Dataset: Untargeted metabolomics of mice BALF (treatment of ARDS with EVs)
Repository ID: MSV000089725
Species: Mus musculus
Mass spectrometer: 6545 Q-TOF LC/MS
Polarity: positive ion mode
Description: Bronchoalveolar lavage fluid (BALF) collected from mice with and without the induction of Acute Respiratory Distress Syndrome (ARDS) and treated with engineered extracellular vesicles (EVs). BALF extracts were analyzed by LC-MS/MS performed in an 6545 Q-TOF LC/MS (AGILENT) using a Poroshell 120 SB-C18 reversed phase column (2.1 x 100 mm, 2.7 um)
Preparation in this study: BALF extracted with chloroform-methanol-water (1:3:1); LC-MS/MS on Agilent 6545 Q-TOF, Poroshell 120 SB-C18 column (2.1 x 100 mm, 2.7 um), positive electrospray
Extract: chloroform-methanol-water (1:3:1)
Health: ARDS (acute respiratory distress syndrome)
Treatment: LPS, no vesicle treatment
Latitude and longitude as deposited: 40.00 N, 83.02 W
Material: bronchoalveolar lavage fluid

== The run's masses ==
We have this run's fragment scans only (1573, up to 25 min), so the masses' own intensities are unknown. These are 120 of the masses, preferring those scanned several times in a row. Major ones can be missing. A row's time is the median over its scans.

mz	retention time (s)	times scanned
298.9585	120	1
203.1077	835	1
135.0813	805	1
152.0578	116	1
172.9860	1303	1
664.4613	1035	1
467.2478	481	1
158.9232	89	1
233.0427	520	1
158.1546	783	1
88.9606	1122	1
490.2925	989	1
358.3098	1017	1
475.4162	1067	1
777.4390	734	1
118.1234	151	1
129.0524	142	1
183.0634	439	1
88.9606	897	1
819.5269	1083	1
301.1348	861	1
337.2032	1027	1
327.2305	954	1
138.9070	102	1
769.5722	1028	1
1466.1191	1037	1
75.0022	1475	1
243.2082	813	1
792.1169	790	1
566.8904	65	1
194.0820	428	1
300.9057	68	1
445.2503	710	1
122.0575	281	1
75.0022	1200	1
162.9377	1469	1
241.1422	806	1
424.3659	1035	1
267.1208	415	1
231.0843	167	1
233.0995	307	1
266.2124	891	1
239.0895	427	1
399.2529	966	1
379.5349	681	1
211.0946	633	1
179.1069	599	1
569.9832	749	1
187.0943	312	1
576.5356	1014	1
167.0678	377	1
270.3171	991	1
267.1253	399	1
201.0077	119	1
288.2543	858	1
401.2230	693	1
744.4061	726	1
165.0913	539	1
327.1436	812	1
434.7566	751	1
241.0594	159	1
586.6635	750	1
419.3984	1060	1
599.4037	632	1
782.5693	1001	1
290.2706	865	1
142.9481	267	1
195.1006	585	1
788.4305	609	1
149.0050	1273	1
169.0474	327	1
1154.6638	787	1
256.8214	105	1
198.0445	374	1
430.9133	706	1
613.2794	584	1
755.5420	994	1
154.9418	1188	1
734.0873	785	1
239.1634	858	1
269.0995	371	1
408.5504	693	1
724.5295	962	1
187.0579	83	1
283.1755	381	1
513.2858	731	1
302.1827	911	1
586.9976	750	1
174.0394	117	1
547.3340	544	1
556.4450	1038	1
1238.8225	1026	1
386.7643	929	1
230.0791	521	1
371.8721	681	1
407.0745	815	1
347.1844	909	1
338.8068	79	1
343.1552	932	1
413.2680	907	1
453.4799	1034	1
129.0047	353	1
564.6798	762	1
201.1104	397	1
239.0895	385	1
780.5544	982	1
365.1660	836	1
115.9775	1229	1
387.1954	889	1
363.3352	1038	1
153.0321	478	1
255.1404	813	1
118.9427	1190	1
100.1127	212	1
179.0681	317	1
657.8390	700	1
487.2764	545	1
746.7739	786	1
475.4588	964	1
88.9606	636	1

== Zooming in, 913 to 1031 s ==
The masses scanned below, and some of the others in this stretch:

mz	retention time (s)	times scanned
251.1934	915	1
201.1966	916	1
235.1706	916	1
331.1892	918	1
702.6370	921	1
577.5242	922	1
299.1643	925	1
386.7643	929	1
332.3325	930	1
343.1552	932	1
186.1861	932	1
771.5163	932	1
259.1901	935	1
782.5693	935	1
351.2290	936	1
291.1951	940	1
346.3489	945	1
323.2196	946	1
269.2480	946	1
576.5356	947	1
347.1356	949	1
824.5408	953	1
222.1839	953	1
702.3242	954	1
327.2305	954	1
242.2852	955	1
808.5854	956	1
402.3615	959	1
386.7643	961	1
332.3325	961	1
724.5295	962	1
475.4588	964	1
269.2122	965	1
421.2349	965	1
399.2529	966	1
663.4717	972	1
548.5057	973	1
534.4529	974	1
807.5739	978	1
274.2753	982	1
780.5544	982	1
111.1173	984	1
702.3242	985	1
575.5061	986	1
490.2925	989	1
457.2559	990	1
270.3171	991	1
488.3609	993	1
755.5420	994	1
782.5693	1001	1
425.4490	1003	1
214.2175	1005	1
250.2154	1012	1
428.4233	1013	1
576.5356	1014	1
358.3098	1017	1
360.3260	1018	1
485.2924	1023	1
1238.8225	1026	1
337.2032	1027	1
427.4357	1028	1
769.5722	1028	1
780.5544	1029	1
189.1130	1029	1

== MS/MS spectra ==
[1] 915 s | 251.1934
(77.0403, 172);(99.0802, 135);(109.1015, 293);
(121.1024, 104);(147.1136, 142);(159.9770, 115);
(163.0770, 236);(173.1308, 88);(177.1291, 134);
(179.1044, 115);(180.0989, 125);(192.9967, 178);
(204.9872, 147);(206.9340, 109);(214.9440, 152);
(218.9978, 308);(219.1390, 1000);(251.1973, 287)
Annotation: No formula scored well. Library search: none.

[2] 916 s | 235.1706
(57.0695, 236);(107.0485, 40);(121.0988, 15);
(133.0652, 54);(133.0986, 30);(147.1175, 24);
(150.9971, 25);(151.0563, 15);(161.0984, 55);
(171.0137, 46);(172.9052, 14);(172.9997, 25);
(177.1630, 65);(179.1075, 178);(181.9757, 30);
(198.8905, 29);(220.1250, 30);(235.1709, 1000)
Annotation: Ion C15H23O2+, likely [M+H]+ of C15H22O2; structure open. (p = 0.94).
Peak formulas, by exact mass: 235.1709 C15H23O2+ (precursor) | 179.1075 C11H15O2+ (loss of C4H8) | 177.1630 C13H21+ (loss of C2H2O2) | 147.1175 C11H15+ (loss of C4H8O2) | 133.0652 C9H9O+ | 107.0485 C7H7O+ | 57.0695 C4H9+
Ranked candidates for C15H22O2 [M+H]+: 34% Petasol, C=C(C)C1CC2(C)C(=CC1=O)CCC(O)C2C | 6% 3,5-Ditert-butyl-4-hydroxybenzaldehyde, CC(C)(C)c1cc(C=O)cc(C(C)(C)C)c1O | 60% other

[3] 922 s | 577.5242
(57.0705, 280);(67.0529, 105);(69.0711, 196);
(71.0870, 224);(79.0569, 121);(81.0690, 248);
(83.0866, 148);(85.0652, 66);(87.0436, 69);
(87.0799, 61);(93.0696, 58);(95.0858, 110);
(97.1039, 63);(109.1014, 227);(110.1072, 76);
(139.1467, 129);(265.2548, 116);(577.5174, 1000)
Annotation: Ion formula C37H69O4+; adduct and structure open. (p = 1.00). Class: Glycerolipids.
Peak formulas, by exact mass: 577.5174 C37H69O4+ (precursor) | 265.2548 C18H33O+ | 109.1014 C8H13+ | 95.0858 C7H11+ | 93.0696 C7H9+ | 87.0799 C5H11O+ | 87.0436 C4H7O2+ | 85.0652 C5H9O+ | 83.0866 C6H11+ | 81.0690 C6H9+ | 69.0711 C5H9+ | 57.0705 C4H9+

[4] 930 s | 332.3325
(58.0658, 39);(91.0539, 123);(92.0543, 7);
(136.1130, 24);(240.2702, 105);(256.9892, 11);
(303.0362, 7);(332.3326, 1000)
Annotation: Ion formula C23H42N+; adduct and structure open. (p = 1.00). Class: Benzene and substituted derivatives.
Peak formulas, by exact mass: 332.3326 C23H42N+ (precursor) | 240.2702 C16H34N+ (loss of C7H8) | 136.1130 C9H14N+ | 91.0539 C7H7+ | 58.0658 C3H8N+

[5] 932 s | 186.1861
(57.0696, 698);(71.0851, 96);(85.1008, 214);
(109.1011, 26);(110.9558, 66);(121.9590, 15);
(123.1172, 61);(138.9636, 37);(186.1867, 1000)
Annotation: Ion formula C11H24NO+; adduct and structure open. (p = 1.00).
Peak formulas, by exact mass: 186.1867 C11H24NO+ (precursor) | 123.1172 C9H15+ | 85.1008 C6H13+ | 71.0851 C5H11+ | 57.0696 C4H9+

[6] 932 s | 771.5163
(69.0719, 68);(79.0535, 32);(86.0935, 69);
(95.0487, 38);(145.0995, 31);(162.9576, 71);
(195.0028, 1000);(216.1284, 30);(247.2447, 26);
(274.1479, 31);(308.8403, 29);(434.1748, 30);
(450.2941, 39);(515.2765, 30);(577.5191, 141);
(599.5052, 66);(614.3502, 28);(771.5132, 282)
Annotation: Ion C40H77NaO10P+, likely [M+Na]+ of C40H77O10P; structure open. (p = 0.96). Class: Glycerophospholipids.
Peak formulas, by exact mass: 771.5132 C40H77NaO10P+ (precursor) | 195.0028 C3H9NaO6P+

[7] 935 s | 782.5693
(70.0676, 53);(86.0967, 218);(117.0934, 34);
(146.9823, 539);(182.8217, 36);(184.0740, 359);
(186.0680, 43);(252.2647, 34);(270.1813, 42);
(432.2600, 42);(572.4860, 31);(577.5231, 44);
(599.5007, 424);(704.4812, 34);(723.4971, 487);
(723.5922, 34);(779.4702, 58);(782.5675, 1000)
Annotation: [M+Na]+ of PC 34:1, C42H82NO8P. (p = 0.90).
Peak formulas, by exact mass: 782.5675 C42H82NNaO8P+ (precursor) | 723.4971 C39H73NaO8P+ (loss of C3H9N) | 146.9823 C2H5NaO4P+ | 86.0967 C5H12N+

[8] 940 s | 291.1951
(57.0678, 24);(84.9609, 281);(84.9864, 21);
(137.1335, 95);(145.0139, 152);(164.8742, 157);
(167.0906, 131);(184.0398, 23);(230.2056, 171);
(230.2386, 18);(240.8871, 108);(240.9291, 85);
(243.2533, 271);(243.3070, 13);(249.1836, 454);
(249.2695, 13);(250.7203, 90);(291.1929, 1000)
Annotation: Ion formula probably C16H28NaO3+. This ion alone may not settle the call.

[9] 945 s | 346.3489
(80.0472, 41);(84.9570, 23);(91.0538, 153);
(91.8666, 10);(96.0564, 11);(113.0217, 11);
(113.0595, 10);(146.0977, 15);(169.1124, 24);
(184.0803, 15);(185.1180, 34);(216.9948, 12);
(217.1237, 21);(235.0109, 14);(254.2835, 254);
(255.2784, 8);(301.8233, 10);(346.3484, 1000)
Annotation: Ion C24H44N+, likely [M]+ of C24H44N; structure open. (p = 0.73). Class: Benzene and substituted derivatives.
Peak formulas, by exact mass: 346.3484 C24H44N+ (precursor) | 254.2835 C17H36N+ (loss of C7H8) | 91.0538 C7H7+
Ranked candidates for C24H44N [M]+: 37% benzyl-dimethyl-pentadecylazanium, CCCCCCCCCCCCCCC[N+](C)(C)Cc1ccccc1 | 10% benzyl-methyl-dioctylazanium, CCCCCCCC[N+](C)(CCCCCCCC)Cc1ccccc1 | 3% benzyl-ethyl-methyl-tetradecylazanium, CCCCCCCCCCCCCC[N+](C)(CC)Cc1ccccc1 | 50% other

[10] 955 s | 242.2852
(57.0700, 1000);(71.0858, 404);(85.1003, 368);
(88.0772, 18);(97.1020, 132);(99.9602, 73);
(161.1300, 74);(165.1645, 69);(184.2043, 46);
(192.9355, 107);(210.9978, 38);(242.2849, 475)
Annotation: Ion formula C16H36N+; adduct and structure open. (p = 1.00). Class: Organonitrogen compounds.
Peak formulas, by exact mass: 242.2849 C16H36N+ (precursor) | 97.1020 C7H13+ | 85.1003 C6H13+ | 71.0858 C5H11+ | 57.0700 C4H9+

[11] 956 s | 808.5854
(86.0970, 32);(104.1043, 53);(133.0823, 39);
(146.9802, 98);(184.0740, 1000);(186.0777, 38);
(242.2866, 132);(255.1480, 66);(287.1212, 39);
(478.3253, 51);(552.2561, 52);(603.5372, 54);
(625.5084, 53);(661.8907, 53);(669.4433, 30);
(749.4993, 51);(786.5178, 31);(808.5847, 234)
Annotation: Likely the lipid PC 38:5 (C46H82NO8P, [M+H]+). (p = 0.75).
Peak formulas, by exact mass: 808.5847 C46H83NO8P+ (precursor) | 603.5372 C39H71O4+ | 184.0740 C5H15NO4P+

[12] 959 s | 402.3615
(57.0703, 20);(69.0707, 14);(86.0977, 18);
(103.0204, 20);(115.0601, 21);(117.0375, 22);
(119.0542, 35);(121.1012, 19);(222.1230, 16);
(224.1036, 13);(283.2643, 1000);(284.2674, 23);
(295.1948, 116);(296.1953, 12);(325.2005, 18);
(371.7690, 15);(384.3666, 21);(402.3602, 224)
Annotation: Candidate ion formulas, none certain: C23H48NO4+ 0.40. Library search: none.

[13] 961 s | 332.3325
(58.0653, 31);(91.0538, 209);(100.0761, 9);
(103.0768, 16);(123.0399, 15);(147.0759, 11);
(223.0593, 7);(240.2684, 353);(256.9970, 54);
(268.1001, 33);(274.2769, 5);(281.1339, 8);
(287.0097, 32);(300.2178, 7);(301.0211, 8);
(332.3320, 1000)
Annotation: [M]+ of C23H42N: Benzyl-dimethyl-tetradecylammonium, CCCCCCCCCCCCCC[N+](C)(C)Cc1ccccc1, or an isomer much like it. (p = 0.93). Class: Benzene and substituted derivatives.
Peak formulas, by exact mass: 332.3320 C23H42N+ (precursor) | 240.2684 C16H34N+ (loss of C7H8) | 91.0538 C7H7+ | 58.0653 C3H8N+
Ranked candidates for C23H42N [M]+: 39% Benzyl-dimethyl-tetradecylammonium, CCCCCCCCCCCCCC[N+](C)(C)Cc1ccccc1 | 4% benzyl-ethyl-methyl-tridecylazanium, CCCCCCCCCCCCC[N+](C)(CC)Cc1ccccc1 | 57% other

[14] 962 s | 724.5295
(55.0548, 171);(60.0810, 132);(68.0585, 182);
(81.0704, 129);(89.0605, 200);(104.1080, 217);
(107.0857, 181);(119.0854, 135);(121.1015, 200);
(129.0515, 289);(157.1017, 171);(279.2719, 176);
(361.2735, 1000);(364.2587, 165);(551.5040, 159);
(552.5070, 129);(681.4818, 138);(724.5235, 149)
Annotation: Ion formula C41H75NO7P+; adduct and structure open. (p = 0.98). Class: Glycerophospholipids.
Peak formulas, by exact mass: 724.5235 C41H75NO7P+ (precursor) | 681.4818 C39H70O7P+ (loss of C2H5N) | 551.5040 C35H67O4+ | 361.2735 C23H37O3+ | 157.1017 C12H13+ | 121.1015 C9H13+ | 119.0854 C9H11+ | 107.0857 C8H11+ | 104.1080 C5H14NO+ | 81.0704 C6H9+ | 60.0810 C3H10N+ | 55.0548 C4H7+

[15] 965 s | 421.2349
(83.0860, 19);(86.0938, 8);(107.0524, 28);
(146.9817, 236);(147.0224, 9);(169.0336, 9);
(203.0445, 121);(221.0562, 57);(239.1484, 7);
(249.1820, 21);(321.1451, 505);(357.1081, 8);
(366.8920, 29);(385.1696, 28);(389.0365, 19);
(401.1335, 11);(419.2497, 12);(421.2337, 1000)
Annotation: Ion C18H39NaO7P+, likely [M+Na]+ of C18H39O7P; structure open. (p = 0.97). Class: Organic phosphoric acids and derivatives.
Peak formulas, by exact mass: 421.2337 C18H39NaO7P+ (precursor) | 321.1451 C12H27NaO6P+ | 203.0445 C6H13NaO4P+ | 146.9817 C2H5NaO4P+
Ranked candidates for C18H39O7P [M+Na]+: 17% Tri(butoxyethyl)phosphate, CCCCOCCOP(=O)(OCCOCCCC)OCCOCCCC | 83% other

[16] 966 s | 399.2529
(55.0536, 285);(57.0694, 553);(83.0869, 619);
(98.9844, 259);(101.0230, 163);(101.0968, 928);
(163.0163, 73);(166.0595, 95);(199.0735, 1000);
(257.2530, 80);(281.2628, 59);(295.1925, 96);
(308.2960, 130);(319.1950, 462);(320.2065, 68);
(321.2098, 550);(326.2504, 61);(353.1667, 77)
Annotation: Comes out with scan 15, and together they fit one molecule, C18H39O7P, as [M+Na]+ there and [M+H]+ here. Tentative: Tri(butoxyethyl)phosphate (C18H39O7P, [M+H]+), CCCCOCCOP(=O)(OCCOCCCC)OCCOCCCC, or a close isomer.
Peak formulas, by exact mass: 199.0735 C6H16O5P+ | 101.0968 C6H13O+ | 98.9844 H4O4P+ | 83.0869 C6H11+ | 57.0694 C4H9+ | 55.0536 C4H7+

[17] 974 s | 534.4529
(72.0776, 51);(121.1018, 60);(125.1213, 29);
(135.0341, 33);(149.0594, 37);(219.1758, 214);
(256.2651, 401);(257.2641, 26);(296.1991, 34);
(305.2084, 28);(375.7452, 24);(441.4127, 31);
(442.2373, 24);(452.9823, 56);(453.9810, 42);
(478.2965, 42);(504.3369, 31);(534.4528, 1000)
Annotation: Ion formula probably C33H60NO4+. (p = 0.59).
Peak formulas, by exact mass: 534.4528 C33H60NO4+ (precursor) | 441.4127 C31H53O+ (loss of C2H7NO3) | 256.2651 C16H34NO+ | 219.1758 C15H23O+ | 149.0594 C9H9O2+ | 121.1018 C9H13+

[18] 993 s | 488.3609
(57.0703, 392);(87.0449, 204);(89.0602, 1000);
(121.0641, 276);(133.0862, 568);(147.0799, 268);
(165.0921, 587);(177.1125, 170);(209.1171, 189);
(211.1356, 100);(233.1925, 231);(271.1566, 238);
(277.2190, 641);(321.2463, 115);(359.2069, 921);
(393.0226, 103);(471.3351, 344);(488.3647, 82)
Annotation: [M+NH4]+ of C26H46O7, probably CC(C)(C)CC(C)(C)c1ccc(OCCOCCOCCOCCOCCOCCO)cc1. (p = 0.77).
Peak formulas, by exact mass: 488.3647 C26H50NO7+ (precursor) | 471.3351 C26H47O7+ (loss of NH3) | 359.2069 C18H31O7+ | 271.1566 C14H23O5+ | 209.1171 C12H17O3+ | 165.0921 C10H13O2+ | 147.0799 C10H11O+ | 121.0641 C8H9O+ | 87.0449 C4H7O2+ | 57.0703 C4H9+
Ranked candidates for C26H46O7 [M+NH4]+: 77% CC(C)(C)CC(C)(C)c1ccc(OCCOCCOCCOCCOCCOCCO)cc1 | 23% other

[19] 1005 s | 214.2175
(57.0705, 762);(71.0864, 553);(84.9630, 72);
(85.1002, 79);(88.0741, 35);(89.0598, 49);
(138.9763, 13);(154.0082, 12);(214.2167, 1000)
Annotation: Ion formula C13H28NO+; adduct and structure open. (p = 1.00).
Peak formulas, by exact mass: 214.2167 C13H28NO+ (precursor) | 85.1002 C6H13+ | 71.0864 C5H11+ | 57.0705 C4H9+

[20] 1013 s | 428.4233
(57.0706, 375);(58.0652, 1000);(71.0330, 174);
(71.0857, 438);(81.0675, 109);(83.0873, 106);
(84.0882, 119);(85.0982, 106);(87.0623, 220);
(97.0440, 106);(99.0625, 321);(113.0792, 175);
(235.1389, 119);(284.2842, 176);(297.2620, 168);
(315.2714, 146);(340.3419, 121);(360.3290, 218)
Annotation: Candidate ion formulas, none certain: C30H54N+ 0.08. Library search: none.

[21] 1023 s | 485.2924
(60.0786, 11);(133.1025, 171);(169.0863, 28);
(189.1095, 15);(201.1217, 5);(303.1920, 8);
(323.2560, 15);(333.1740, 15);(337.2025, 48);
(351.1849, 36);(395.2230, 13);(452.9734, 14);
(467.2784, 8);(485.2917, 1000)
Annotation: [M+H]+ of C29H40O6, probably CCCc1ccc(C2OC(C(O)CO)C3OC(c4ccc(CCC)cc4)OC(CCC)C3O2)cc1. (p = 0.77).
Peak formulas, by exact mass: 485.2917 C29H41O6+ (precursor) | 467.2784 C29H39O5+ (loss of H2O) | 395.2230 C25H31O4+ (loss of C4H10O2) | 337.2025 C19H29O5+ | 323.2560 C20H35O3+ | 169.0863 C9H13O3+ | 133.1025 C10H13+
Ranked candidates for C29H40O6 [M+H]+: 77% CCCc1ccc(C2OC(C(O)CO)C3OC(c4ccc(CCC)cc4)OC(CCC)C3O2)cc1 | 23% other

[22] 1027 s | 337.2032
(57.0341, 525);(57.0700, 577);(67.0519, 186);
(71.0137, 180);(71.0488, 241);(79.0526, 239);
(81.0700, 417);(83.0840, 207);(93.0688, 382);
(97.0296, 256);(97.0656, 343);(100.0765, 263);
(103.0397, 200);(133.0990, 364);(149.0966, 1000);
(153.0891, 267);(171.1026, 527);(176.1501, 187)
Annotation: Ion formula probably C19H29O5+. (p = 0.58).
Peak formulas, by exact mass: 171.1026 C9H15O3+ | 149.0966 C10H13O+ | 103.0397 C4H7O3+ | 97.0656 C6H9O+ | 97.0296 C5H5O2+ | 93.0688 C7H9+ | 81.0700 C6H9+ | 71.0488 C4H7O+ | 71.0137 C3H3O2+ | 57.0700 C4H9+ | 57.0341 C3H5O+
Ranked candidates for C19H28O5 [M+H]+: 38% COC(=O)CC1CCC2(CC1)OOC1(O2)C2CC3CC(C2)CC1C3 | 6% CCOC(=O)C1CCC2(CC1)OOC1(O2)C2CC3CC(C2)CC1C3 | 3% CC(=O)OCC1CCC2(CC1)OOC1(O2)C2CC3CC(C2)CC1C3 | 53% other

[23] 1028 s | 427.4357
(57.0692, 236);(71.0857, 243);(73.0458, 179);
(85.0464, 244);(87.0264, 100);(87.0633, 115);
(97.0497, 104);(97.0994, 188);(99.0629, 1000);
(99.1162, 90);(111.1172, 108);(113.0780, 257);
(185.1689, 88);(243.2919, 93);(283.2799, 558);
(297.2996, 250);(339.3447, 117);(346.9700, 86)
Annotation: No formula scored well. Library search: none.

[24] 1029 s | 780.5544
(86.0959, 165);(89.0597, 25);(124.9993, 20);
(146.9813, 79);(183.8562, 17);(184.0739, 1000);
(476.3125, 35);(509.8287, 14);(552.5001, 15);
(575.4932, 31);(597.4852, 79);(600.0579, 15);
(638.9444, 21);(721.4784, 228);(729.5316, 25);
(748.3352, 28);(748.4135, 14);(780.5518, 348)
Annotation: Likely the lipid PC 36:5 (C44H78NO8P, [M+H]+). (p = 0.80).
Peak formulas, by exact mass: 780.5518 C44H79NO8P+ (precursor) | 721.4784 C41H70O8P+ (loss of C3H9N) | 184.0739 C5H15NO4P+ | 86.0959 C5H12N+

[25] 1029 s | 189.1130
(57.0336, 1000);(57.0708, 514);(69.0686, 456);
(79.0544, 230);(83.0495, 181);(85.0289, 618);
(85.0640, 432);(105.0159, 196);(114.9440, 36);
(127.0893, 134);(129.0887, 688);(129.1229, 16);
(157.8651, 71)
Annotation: Ion C9H17O4+, likely [M+H]+ of C9H16O4; structure open. (p = 0.79).
Peak formulas, by exact mass: 85.0640 C5H9O+ | 85.0289 C4H5O2+ | 83.0495 C5H7O+ | 79.0544 C6H7+ | 57.0708 C4H9+ | 57.0336 C3H5O+

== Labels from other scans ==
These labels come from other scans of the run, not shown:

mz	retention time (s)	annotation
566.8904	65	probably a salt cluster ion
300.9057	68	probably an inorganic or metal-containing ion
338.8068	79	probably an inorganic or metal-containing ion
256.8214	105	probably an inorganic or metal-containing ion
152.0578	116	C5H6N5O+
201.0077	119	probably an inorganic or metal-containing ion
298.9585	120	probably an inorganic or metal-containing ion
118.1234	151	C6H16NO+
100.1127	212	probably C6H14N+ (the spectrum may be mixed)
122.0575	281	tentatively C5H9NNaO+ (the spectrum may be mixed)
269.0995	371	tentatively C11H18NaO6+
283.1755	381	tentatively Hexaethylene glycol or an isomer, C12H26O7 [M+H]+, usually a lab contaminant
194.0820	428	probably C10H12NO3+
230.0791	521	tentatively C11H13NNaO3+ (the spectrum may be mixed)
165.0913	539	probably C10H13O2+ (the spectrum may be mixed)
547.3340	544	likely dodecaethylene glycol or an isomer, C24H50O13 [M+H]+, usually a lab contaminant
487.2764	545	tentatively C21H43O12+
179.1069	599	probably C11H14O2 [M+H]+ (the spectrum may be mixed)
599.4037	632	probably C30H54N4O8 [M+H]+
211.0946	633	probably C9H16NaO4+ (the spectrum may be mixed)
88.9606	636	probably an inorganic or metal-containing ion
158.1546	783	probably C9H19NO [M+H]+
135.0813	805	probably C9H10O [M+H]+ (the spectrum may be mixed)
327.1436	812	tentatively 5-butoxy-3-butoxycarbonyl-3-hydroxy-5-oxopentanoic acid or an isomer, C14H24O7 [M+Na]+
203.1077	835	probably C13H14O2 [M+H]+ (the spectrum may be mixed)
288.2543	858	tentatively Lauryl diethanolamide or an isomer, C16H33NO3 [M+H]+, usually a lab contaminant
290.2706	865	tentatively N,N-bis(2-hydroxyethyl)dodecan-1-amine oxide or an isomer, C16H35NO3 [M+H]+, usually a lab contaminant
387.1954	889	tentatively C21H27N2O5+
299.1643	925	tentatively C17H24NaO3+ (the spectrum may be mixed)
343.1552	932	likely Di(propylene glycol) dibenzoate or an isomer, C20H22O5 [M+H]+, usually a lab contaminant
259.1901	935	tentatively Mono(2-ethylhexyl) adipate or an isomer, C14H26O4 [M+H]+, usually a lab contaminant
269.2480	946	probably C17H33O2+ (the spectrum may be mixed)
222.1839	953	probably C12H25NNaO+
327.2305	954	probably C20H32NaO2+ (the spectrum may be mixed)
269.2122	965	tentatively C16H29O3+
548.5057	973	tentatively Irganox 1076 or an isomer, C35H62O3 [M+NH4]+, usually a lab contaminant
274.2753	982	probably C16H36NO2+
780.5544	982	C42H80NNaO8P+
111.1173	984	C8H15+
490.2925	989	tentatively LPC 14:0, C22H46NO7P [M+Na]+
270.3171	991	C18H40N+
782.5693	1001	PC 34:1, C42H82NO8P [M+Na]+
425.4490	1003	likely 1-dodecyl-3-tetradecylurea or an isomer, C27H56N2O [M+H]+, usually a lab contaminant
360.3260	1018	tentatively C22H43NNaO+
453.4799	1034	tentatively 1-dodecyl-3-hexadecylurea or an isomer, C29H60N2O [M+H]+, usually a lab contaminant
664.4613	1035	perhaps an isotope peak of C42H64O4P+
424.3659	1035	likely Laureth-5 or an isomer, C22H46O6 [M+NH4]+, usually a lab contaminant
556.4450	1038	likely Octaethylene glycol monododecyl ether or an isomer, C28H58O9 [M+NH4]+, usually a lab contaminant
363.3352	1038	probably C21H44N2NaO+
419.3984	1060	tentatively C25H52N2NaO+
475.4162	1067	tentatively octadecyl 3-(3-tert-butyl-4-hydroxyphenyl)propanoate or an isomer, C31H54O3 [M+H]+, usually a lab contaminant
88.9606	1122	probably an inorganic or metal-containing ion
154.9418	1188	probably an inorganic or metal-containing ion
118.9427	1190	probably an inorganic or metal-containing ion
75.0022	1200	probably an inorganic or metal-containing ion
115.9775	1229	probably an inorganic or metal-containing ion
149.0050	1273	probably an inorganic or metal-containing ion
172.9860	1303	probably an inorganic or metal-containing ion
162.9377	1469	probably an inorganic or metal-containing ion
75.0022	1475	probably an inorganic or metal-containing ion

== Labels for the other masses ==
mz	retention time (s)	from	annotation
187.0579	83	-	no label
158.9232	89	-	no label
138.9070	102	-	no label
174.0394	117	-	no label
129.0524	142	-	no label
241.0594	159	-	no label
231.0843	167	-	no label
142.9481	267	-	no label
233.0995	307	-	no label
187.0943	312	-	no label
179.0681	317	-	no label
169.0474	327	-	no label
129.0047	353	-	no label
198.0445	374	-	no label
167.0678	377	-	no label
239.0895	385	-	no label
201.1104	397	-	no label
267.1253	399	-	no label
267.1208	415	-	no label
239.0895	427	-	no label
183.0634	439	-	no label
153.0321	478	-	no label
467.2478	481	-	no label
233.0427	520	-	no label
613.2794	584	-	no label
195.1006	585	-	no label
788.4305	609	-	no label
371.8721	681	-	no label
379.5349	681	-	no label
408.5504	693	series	likely an ethoxylated polymer, one of a series 44.026 Da apart in neutral mass
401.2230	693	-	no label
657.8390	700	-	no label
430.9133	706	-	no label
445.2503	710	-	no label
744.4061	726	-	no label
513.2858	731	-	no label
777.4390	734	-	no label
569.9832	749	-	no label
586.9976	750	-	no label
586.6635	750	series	likely an ethoxylated polymer, one of a series 44.026 Da apart in neutral mass
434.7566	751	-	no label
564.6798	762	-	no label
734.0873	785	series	likely an ethoxylated polymer, one of a series 44.026 Da apart in neutral mass
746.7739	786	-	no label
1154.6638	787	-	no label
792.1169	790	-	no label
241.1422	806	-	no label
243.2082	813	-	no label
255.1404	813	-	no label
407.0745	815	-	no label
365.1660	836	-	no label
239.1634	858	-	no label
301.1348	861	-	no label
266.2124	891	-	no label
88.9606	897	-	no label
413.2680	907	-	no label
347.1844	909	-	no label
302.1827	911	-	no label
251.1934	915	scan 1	no label
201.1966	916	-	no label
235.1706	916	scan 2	probably C15H22O2 [M+H]+
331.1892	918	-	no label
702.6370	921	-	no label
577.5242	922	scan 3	C37H69O4+
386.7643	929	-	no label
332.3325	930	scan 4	C23H42N+
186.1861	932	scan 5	C11H24NO+
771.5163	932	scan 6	probably C40H77O10P [M+Na]+
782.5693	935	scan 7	PC 34:1, C42H82NO8P [M+Na]+
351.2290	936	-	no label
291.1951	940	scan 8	tentatively C16H28NaO3+
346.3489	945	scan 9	probably C24H44N [M]+
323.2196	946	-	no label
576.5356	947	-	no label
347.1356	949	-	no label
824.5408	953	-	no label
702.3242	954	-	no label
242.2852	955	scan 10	C16H36N+
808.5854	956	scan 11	likely PC 38:5, C46H82NO8P [M+H]+
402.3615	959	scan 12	no label
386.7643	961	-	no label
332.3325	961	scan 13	Benzyl-dimethyl-tetradecylammonium or an isomer, C23H42N [M]+, usually a lab contaminant
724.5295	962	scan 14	C41H75NO7P+
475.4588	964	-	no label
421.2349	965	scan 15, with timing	probably [M+Na]+ of the molecule that gives 399.2529 (tentatively Tri(butoxyethyl)phosphate or an isomer), usually a lab contaminant
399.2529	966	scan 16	tentatively Tri(butoxyethyl)phosphate or an isomer, C18H39O7P [M+H]+, usually a lab contaminant
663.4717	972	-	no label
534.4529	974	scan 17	tentatively C33H60NO4+
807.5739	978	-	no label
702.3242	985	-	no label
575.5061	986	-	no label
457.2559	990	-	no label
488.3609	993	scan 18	likely CC(C)(C)CC(C)(C)c1ccc(OCCOCCOCCOCCOCCOCCO)cc1, C26H46O7 [M+NH4]+, usually a lab contaminant
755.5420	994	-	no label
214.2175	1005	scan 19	C13H28NO+
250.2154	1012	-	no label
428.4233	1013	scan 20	no label
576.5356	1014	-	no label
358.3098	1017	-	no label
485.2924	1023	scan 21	likely CCCc1ccc(C2OC(C(O)CO)C3OC(c4ccc(CCC)cc4)OC(CCC)C3O2)cc1, C29H40O6 [M+H]+
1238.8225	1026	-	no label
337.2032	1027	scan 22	tentatively C19H29O5+
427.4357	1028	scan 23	no label
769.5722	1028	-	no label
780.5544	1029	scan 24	likely PC 36:5, C44H78NO8P [M+H]+
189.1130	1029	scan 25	probably C9H16O4 [M+H]+
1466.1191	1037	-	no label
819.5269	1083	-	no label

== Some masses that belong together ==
- At 966 s, 2 masses probably come from one molecule, tentatively Tri(butoxyethyl)phosphate or an isomer (C18H39O7P), usually a lab contaminant: 399.2529 [M+H]+ and 421.2349 [M+Na]+.